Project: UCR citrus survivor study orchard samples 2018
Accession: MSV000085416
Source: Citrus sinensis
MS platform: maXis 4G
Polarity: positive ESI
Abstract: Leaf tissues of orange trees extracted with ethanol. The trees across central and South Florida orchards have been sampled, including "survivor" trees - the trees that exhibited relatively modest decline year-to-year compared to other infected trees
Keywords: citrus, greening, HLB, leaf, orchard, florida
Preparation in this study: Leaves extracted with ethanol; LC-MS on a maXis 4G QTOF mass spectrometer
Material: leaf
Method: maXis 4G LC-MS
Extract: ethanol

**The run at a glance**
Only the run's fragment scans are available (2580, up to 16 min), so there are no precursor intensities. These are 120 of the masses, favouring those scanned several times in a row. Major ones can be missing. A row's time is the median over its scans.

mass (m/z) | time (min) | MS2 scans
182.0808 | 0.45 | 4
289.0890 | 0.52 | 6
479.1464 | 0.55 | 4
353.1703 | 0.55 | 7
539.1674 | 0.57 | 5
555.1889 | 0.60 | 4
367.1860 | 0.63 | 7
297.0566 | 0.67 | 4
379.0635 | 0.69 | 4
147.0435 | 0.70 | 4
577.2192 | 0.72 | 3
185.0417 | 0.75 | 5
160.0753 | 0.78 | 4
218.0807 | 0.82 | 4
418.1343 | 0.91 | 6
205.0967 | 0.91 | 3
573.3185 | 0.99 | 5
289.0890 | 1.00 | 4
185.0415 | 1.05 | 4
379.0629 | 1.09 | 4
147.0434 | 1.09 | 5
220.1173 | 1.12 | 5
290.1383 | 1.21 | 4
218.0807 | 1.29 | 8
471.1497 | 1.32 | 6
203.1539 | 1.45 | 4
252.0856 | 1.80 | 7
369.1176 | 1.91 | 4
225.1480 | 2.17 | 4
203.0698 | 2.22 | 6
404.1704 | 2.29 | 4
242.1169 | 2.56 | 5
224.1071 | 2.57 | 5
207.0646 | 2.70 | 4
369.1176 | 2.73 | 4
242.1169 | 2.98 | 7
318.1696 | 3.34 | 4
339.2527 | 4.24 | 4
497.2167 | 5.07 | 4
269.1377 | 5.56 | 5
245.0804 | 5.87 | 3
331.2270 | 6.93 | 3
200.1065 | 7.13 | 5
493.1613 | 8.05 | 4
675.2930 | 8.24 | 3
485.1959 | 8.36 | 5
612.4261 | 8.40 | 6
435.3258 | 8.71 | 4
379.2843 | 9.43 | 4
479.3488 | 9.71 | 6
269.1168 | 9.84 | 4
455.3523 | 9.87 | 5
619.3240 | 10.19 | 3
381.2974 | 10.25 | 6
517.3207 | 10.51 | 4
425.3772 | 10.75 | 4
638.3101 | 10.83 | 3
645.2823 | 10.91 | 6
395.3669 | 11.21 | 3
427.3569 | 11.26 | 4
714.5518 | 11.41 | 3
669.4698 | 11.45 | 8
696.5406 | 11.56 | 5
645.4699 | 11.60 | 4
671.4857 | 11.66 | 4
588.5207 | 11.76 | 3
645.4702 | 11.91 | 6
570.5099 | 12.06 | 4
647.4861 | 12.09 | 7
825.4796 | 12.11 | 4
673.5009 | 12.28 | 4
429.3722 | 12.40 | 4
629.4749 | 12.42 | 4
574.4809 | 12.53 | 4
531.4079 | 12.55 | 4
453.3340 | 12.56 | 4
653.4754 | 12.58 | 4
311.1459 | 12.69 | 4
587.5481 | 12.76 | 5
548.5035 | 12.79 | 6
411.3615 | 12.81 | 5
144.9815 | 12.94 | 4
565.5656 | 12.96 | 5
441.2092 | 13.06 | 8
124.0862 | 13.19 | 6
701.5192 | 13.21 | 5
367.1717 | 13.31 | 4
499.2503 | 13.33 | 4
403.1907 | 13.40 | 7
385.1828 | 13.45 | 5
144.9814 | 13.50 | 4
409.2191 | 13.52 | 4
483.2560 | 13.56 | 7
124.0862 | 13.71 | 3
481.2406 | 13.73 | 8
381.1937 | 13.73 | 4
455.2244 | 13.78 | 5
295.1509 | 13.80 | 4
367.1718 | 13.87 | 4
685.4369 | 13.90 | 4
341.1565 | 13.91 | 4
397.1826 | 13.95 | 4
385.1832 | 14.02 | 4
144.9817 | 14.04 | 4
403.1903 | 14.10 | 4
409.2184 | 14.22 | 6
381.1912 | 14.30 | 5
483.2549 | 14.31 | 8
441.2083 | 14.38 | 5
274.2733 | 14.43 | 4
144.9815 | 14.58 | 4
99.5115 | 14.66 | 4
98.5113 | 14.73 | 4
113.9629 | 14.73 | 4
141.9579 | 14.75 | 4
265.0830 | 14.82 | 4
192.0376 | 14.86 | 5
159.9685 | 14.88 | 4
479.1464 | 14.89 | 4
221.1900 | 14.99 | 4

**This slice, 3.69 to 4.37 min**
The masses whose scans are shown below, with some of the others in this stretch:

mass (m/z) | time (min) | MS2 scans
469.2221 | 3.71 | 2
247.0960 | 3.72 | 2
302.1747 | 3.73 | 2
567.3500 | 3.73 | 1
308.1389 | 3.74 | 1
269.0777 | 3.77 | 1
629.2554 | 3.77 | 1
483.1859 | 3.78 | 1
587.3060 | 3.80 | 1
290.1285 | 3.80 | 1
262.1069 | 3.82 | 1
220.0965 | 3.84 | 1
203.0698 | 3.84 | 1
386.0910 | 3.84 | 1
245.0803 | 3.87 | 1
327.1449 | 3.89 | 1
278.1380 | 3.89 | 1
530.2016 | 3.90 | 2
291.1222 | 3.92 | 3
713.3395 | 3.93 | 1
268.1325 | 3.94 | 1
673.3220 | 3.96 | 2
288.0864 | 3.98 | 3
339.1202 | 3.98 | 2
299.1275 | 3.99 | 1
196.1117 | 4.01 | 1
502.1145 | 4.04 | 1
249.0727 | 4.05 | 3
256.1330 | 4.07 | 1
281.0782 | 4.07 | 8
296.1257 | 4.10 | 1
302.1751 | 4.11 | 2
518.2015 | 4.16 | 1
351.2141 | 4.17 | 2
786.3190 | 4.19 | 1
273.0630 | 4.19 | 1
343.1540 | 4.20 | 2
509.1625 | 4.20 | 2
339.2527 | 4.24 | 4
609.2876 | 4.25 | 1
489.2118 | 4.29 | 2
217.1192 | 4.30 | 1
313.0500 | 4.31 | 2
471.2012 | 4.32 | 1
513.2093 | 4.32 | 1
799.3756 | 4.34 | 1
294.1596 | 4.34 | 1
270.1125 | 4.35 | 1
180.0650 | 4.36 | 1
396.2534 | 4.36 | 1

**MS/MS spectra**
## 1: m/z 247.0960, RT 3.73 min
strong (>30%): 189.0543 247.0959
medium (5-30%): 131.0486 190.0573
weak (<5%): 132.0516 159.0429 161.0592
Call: Tentatively 7-methoxy-8-(3-oxobutyl)chromen-2-one, COc1ccc2ccc(=O)oc2c1CCC(C)=O or a related isomer (C14H14O4, [M+H]+). Likely class: Coumarins and derivatives.
Assigned peaks:
m/z 247.0959 C14H15O4+ precursor
m/z 189.0543 C11H9O3+ (loss of C3H6O)
m/z 159.0429 C10H7O2+ (loss of C4H8O2)
m/z 131.0486 C9H7O+
Structure candidates for C14H14O4 [M+H]+, most likely first:
7-methoxy-8-(3-oxobutyl)chromen-2-one, COc1ccc2ccc(=O)oc2c1CCC(C)=O (42%)
not listed (58%)

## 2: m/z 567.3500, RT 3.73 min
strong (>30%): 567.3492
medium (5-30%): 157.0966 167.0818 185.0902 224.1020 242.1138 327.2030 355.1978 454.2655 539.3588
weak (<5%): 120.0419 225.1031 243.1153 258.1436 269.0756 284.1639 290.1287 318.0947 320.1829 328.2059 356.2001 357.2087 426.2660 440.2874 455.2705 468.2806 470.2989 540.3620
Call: Ion C27H47N6O7+, likely [M+H]+ of C27H46N6O7; structure open. Likely class: Carboxylic acids and derivatives.
Assigned peaks:
m/z 567.3492 C27H47N6O7+ precursor
m/z 440.2874 C26H38N3O3+
m/z 357.2087 C11H29N6O7+
m/z 355.1978 C18H29NO6+•
m/z 320.1829 C18H26NO4+
m/z 284.1639 C18H22NO2+
m/z 258.1436 C11H20N3O4+
m/z 224.1020 C10H14N3O3+
m/z 185.0902 C8H13N2O3+
m/z 157.0966 C7H13N2O2+
Structure candidates for C27H46N6O7 [M+H]+, most likely first:
Cyclo(glycylleucylvalylleucylprolylseryl), CC(C)CC1N=C(O)C(C(C)C)N=C(O)C(CC(C)C)N=C(O)CN=C(O)C(CO)N=C(O)C2CCCN2C1=O (9%)
CCC(C)C1NC(=O)CNC(=O)C(CO)NC(=O)C2CCCN2C(=O)C(C(C)CC)NC(=O)C(C(C)C)NC1=O (in silico) (6%)
not listed (85%)

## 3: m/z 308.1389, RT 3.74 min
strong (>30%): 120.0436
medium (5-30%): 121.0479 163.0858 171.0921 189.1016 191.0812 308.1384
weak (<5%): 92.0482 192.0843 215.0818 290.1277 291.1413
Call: Ion C18H18N3O2+, likely [M+H]+ of C18H17N3O2; structure open.
Assigned peaks:
m/z 308.1384 C18H18N3O2+ precursor
m/z 290.1277 C18H16N3O+ (loss of H2O)
m/z 191.0812 C10H11N2O2+
m/z 189.1016 C11H13N2O+
m/z 163.0858 C9H11N2O+
m/z 120.0436 C7H6NO+
m/z 92.0482 C6H6N+

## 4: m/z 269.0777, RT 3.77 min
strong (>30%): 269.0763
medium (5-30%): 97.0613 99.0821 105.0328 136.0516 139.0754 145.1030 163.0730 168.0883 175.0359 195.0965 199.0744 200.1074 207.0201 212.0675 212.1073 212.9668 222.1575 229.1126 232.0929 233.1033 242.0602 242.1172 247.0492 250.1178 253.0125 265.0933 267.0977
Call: Appears at about the same time as scan 1, and the two masses fit one molecule, C14H14O4, as [M+H]+ there and [M+Na]+ here. The ion is then C14H14NaO4+.

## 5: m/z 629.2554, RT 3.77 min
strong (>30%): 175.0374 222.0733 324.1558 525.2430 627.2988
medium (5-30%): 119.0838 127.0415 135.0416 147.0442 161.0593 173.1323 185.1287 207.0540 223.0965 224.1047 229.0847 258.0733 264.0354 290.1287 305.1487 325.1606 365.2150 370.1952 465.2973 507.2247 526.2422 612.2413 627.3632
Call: Tentative composition C31H42NaO12+.
Assigned peaks:
m/z 365.2150 C17H33O8+
m/z 324.1558 C17H24O6+•
m/z 305.1487 C19H22NaO2+
m/z 290.1287 C20H18O2+•
m/z 258.0733 C11H14O7+•
m/z 229.0847 C14H13O3+
m/z 175.0374 C10H7O3+
m/z 173.1323 C13H17+
m/z 161.0593 C10H9O2+
m/z 147.0442 C9H7O2+
m/z 135.0416 C6H8NaO2+

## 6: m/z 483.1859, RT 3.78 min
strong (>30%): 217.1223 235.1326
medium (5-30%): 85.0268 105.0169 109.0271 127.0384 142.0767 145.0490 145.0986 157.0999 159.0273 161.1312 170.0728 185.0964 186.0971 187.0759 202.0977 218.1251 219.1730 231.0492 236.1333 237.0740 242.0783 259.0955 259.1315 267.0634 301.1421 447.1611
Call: Ion C23H31O11+, likely [M+H]+ of C23H30O11; structure open.
Assigned peaks:
m/z 447.1611 C23H27O9+ (loss of 2 H2O)
m/z 301.1421 C18H21O4+
m/z 259.1315 C16H19O3+
m/z 259.0955 C15H15O4+
m/z 242.0783 C11H14O6+•
m/z 237.0740 C12H13O5+
m/z 235.1326 C14H19O3+
m/z 231.0492 C9H11O7+
m/z 219.1730 C15H23O+
m/z 202.0977 C13H14O2+•
m/z 161.1312 C12H17+
m/z 159.0273 C6H7O5+
m/z 157.0999 C12H13+
m/z 145.0490 C6H9O4+
m/z 127.0384 C6H7O3+
m/z 109.0271 C6H5O2+
m/z 105.0169 C3H5O4+

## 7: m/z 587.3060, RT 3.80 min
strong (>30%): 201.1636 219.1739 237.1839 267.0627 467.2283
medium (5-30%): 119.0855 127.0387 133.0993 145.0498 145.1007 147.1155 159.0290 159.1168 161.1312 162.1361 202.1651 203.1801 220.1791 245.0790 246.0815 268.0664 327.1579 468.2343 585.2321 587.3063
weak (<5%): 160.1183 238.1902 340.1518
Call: Tentative composition C29H47O12+.
Assigned peaks:
m/z 587.3063 C29H47O12+ precursor
m/z 267.0627 C16H11O4+
m/z 245.0790 C14H13O4+
m/z 237.1839 C15H25O2+
m/z 219.1739 C15H23O+
m/z 201.1636 C15H21+
m/z 161.1312 C12H17+
m/z 159.1168 C12H15+
m/z 147.1155 C11H15+
m/z 145.1007 C11H13+
m/z 127.0387 C6H7O3+
m/z 119.0855 C9H11+

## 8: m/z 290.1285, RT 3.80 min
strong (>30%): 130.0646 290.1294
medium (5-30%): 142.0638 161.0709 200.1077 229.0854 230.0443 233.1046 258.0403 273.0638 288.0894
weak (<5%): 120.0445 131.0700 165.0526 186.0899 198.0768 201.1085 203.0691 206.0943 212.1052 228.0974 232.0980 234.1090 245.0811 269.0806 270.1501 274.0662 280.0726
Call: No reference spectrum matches. No formula scored well. Low-mass fragments fit 142.0638 C10H8N+, 130.0646 C9H8N+. Often a marker: 130.0646 (indole methylene); isomers are possible.

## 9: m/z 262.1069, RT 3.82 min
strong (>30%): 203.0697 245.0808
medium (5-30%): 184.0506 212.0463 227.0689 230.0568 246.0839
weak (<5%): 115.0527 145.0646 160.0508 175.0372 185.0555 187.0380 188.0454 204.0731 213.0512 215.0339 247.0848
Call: Ion formula C14H16NO4+; adduct and structure open.

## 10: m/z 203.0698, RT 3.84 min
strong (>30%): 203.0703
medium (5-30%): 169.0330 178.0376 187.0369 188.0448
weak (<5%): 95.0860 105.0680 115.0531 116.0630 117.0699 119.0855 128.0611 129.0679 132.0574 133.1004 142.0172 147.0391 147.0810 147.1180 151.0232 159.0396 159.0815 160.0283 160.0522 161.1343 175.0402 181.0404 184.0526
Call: Tentative composition C12H11O3+. This scan alone may not settle the call.

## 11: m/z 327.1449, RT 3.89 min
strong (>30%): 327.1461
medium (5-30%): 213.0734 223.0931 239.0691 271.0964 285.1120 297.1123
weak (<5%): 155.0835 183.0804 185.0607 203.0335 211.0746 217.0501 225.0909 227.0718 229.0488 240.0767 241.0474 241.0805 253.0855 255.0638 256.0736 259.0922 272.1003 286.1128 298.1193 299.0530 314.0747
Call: Likely metal adduct ion.

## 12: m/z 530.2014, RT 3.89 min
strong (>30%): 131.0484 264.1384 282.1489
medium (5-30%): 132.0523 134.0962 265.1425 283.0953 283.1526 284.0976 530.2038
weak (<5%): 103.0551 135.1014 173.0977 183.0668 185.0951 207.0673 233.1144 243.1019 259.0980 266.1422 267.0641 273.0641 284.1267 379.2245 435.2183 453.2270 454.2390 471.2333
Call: Ion formula C27H32NO10+; adduct and structure open.

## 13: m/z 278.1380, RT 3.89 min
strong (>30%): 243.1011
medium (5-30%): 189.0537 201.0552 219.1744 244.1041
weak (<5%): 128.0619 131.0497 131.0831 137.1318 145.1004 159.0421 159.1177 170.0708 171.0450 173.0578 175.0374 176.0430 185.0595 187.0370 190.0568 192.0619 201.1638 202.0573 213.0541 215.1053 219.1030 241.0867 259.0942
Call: Tentative composition C15H20NO4+. This ion alone may not settle the call.
Assigned peaks:
m/z 243.1011 C15H15O3+ (loss of H2O + NH3)
m/z 189.0537 C11H9O3+ (loss of C4H11NO)

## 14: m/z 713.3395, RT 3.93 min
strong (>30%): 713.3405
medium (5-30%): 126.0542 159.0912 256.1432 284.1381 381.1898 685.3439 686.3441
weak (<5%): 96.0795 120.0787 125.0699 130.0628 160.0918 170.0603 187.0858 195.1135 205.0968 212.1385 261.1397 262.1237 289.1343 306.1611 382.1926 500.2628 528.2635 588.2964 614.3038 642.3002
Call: Ion C37H45N8O7+, likely [M+H]+ of C37H44N8O7; structure open. Likely class: Carboxylic acids and derivatives.
Assigned peaks:
m/z 713.3405 C37H45N8O7+ precursor
m/z 685.3439 C36H45N8O6+ (loss of CO)
m/z 642.3002 C34H40N7O6+ (loss of C3H5NO)
m/z 614.3038 C33H40N7O5+ (loss of C4H5NO2)
m/z 588.2964 C36H38N5O3+
m/z 306.1611 C21H22O2+•
m/z 289.1343 C8H17N8O4+
m/z 284.1381 C16H18N3O2+
m/z 262.1237 C7H16N7O4+
m/z 256.1432 C15H18N3O+
m/z 212.1385 C10H18N3O2+
m/z 205.0968 C11H13N2O2+
m/z 187.0858 C11H11N2O+
m/z 159.0912 C10H11N2+
m/z 126.0542 C6H8NO2+
m/z 125.0699 C6H9N2O+
m/z 96.0795 C6H10N+
Structure candidates for C37H44N8O7 [M+H]+, most likely first:
CC1NC(=O)CNC(=O)CNC(=O)C(Cc2ccccc2)NC(=O)C(Cc2c[nH]c3ccccc23)NC(=O)C2CCCN2C(=O)C2CCCN2C1=O (in silico) (21%)
not listed (79%)

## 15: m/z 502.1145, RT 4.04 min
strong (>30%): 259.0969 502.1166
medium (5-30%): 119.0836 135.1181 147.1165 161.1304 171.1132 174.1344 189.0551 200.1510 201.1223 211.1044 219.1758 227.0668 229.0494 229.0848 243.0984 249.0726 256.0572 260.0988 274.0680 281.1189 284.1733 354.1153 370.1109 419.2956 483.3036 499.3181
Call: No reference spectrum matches. No formula scored well. Low-mass fragments fit 147.1165 C11H15+.

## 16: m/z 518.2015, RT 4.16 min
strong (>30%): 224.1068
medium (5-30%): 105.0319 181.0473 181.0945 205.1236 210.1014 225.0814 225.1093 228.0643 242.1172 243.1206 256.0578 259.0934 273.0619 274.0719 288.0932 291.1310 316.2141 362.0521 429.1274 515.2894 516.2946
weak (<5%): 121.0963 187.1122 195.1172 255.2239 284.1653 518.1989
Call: Tentative composition C26H32NO10+. This ion alone may not settle the call.
Assigned peaks:
m/z 518.1989 C26H32NO10+ precursor
m/z 256.0578 C14H10NO4+
m/z 242.1172 C15H16NO2+
m/z 228.0643 C13H10NO3+
m/z 224.1068 C15H14NO+

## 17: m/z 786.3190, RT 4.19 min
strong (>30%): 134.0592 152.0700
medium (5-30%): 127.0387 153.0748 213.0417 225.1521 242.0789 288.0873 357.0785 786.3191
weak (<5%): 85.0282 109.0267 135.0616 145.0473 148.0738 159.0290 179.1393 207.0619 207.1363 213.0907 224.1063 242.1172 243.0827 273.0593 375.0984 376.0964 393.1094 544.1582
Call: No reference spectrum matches. No formula scored well. Low-mass fragments fit 152.0700 C8H10NO2+, 127.0387 C6H7O3+.

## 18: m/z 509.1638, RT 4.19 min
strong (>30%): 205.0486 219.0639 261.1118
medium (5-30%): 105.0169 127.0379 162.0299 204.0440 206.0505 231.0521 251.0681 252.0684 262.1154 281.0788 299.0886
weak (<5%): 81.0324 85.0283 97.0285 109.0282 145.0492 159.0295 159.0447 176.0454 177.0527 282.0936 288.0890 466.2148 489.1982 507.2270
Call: Ion C24H29O12+, likely [M+H]+ of C24H28O12; structure open.
Assigned peaks:
m/z 299.0886 C17H15O5+
m/z 281.0788 C17H13O4+
m/z 261.1118 C15H17O4+
m/z 251.0681 C16H11O3+
m/z 219.0639 C12H11O4+
m/z 205.0486 C11H9O4+
m/z 162.0299 C9H6O3+•
m/z 145.0492 C6H9O4+
m/z 127.0379 C6H7O3+
m/z 105.0169 C3H5O4+

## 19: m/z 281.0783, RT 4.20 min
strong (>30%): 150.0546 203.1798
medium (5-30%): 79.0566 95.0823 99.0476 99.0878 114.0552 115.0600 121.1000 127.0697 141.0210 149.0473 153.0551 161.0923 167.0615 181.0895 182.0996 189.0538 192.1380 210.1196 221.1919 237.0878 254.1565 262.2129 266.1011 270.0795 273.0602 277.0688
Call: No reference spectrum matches. No formula scored well. Low-mass fragments fit 121.1000 C9H13+.

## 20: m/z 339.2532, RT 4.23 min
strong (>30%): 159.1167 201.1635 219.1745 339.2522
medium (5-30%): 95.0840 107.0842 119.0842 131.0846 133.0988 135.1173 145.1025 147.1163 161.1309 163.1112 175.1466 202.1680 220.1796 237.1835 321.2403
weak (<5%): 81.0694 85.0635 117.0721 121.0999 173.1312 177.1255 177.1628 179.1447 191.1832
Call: Tentative composition C20H35O4+. This scan alone may not settle the call.

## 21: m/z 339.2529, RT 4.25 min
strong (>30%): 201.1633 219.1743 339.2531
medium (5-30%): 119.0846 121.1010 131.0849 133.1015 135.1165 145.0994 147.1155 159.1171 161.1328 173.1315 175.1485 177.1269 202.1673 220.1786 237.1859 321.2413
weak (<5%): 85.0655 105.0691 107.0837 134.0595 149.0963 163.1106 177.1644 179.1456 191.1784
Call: Tentative composition C20H35O4+. This scan alone may not settle the call.

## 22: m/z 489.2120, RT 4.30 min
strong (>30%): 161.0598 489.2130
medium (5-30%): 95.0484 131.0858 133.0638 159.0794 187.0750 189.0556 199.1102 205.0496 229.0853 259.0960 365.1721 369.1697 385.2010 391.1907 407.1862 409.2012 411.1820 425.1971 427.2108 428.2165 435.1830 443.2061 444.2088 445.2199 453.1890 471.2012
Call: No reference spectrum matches. No formula scored well. Neutral losses: H2O to 471.2012, 2 H2O to 453.1890, CO2 to 445.2199, CH2O2 to 443.2061.

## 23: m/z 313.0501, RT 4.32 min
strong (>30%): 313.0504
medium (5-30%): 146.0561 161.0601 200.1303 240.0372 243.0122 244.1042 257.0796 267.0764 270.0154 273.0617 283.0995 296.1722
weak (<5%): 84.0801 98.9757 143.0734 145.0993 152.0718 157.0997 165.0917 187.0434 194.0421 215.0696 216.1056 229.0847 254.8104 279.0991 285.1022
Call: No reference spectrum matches. No formula scored well. Low-mass fragments fit 84.0801 C5H10N+.

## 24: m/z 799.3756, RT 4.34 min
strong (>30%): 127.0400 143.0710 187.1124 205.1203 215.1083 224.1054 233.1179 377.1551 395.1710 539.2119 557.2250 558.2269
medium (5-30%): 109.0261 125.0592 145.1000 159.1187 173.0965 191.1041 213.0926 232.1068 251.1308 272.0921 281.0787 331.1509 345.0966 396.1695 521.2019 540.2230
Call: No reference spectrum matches. No formula scored well. Low-mass fragments fit 145.1000 C11H13+, 125.0592 C7H9O2+.

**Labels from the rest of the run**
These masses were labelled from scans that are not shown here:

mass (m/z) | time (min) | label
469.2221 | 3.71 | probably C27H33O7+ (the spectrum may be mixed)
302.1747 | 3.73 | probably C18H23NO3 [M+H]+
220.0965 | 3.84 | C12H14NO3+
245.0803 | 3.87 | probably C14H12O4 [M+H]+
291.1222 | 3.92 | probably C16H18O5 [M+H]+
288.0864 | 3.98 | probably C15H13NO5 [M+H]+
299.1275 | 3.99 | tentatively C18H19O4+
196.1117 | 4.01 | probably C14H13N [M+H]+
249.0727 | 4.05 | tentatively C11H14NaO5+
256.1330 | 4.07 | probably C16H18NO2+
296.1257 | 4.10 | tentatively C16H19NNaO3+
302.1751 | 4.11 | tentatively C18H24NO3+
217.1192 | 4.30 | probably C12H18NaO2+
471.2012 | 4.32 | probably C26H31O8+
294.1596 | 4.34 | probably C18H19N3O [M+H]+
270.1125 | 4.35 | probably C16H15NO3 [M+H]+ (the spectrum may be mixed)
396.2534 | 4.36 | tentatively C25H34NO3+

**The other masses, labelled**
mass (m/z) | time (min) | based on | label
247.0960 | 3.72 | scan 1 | tentatively 7-methoxy-8-(3-oxobutyl)chromen-2-one or an isomer, C14H14O4 [M+H]+
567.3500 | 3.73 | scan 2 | probably C27H46N6O7 [M+H]+
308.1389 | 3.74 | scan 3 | probably C18H17N3O2 [M+H]+
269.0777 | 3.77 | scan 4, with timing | probably [M+Na]+ of the molecule that gives 247.0960 (tentatively 7-methoxy-8-(3-oxobutyl)chromen-2-one or an isomer)
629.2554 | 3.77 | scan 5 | tentatively C31H42NaO12+
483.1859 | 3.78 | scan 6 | probably C23H30O11 [M+H]+
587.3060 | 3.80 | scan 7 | tentatively C29H47O12+
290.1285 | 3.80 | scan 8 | unassigned
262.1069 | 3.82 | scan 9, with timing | probably [M+NH4]+ of the molecule that gives 245.0803 (C14H12O4)
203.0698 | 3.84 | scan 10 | tentatively C12H11O3+
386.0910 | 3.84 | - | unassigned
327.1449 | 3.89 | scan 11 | probably a metal adduct ion
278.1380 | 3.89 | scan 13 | tentatively C15H20NO4+
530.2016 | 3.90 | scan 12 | probably C27H32NO10+
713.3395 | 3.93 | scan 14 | probably C37H44N8O7 [M+H]+
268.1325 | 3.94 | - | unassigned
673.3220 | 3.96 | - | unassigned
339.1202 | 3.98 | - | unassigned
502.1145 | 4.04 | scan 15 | unassigned
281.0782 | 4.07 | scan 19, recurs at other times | unassigned (perhaps background, or a peak's tail)
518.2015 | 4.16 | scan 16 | tentatively C26H32NO10+
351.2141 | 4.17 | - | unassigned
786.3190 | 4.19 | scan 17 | unassigned
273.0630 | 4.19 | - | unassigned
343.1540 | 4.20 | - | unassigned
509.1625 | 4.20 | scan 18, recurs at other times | probably C24H28O12 [M+H]+ (perhaps background, or a peak's tail)
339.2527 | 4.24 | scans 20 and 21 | tentatively C20H35O4+
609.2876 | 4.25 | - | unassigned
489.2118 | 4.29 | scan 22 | unassigned
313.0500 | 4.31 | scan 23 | unassigned
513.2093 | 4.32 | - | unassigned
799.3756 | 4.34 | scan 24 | unassigned
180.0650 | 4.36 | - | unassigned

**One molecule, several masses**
- At 3.72 min, 2 masses probably come from one molecule, tentatively 7-methoxy-8-(3-oxobutyl)chromen-2-one or an isomer (C14H14O4): 247.0960 [M+H]+ and 269.0777 [M+Na]+.
- At 3.87 min, 2 masses probably come from one molecule, C14H12O4: 245.0803 [M+H]+ and 262.1069 [M+NH4]+.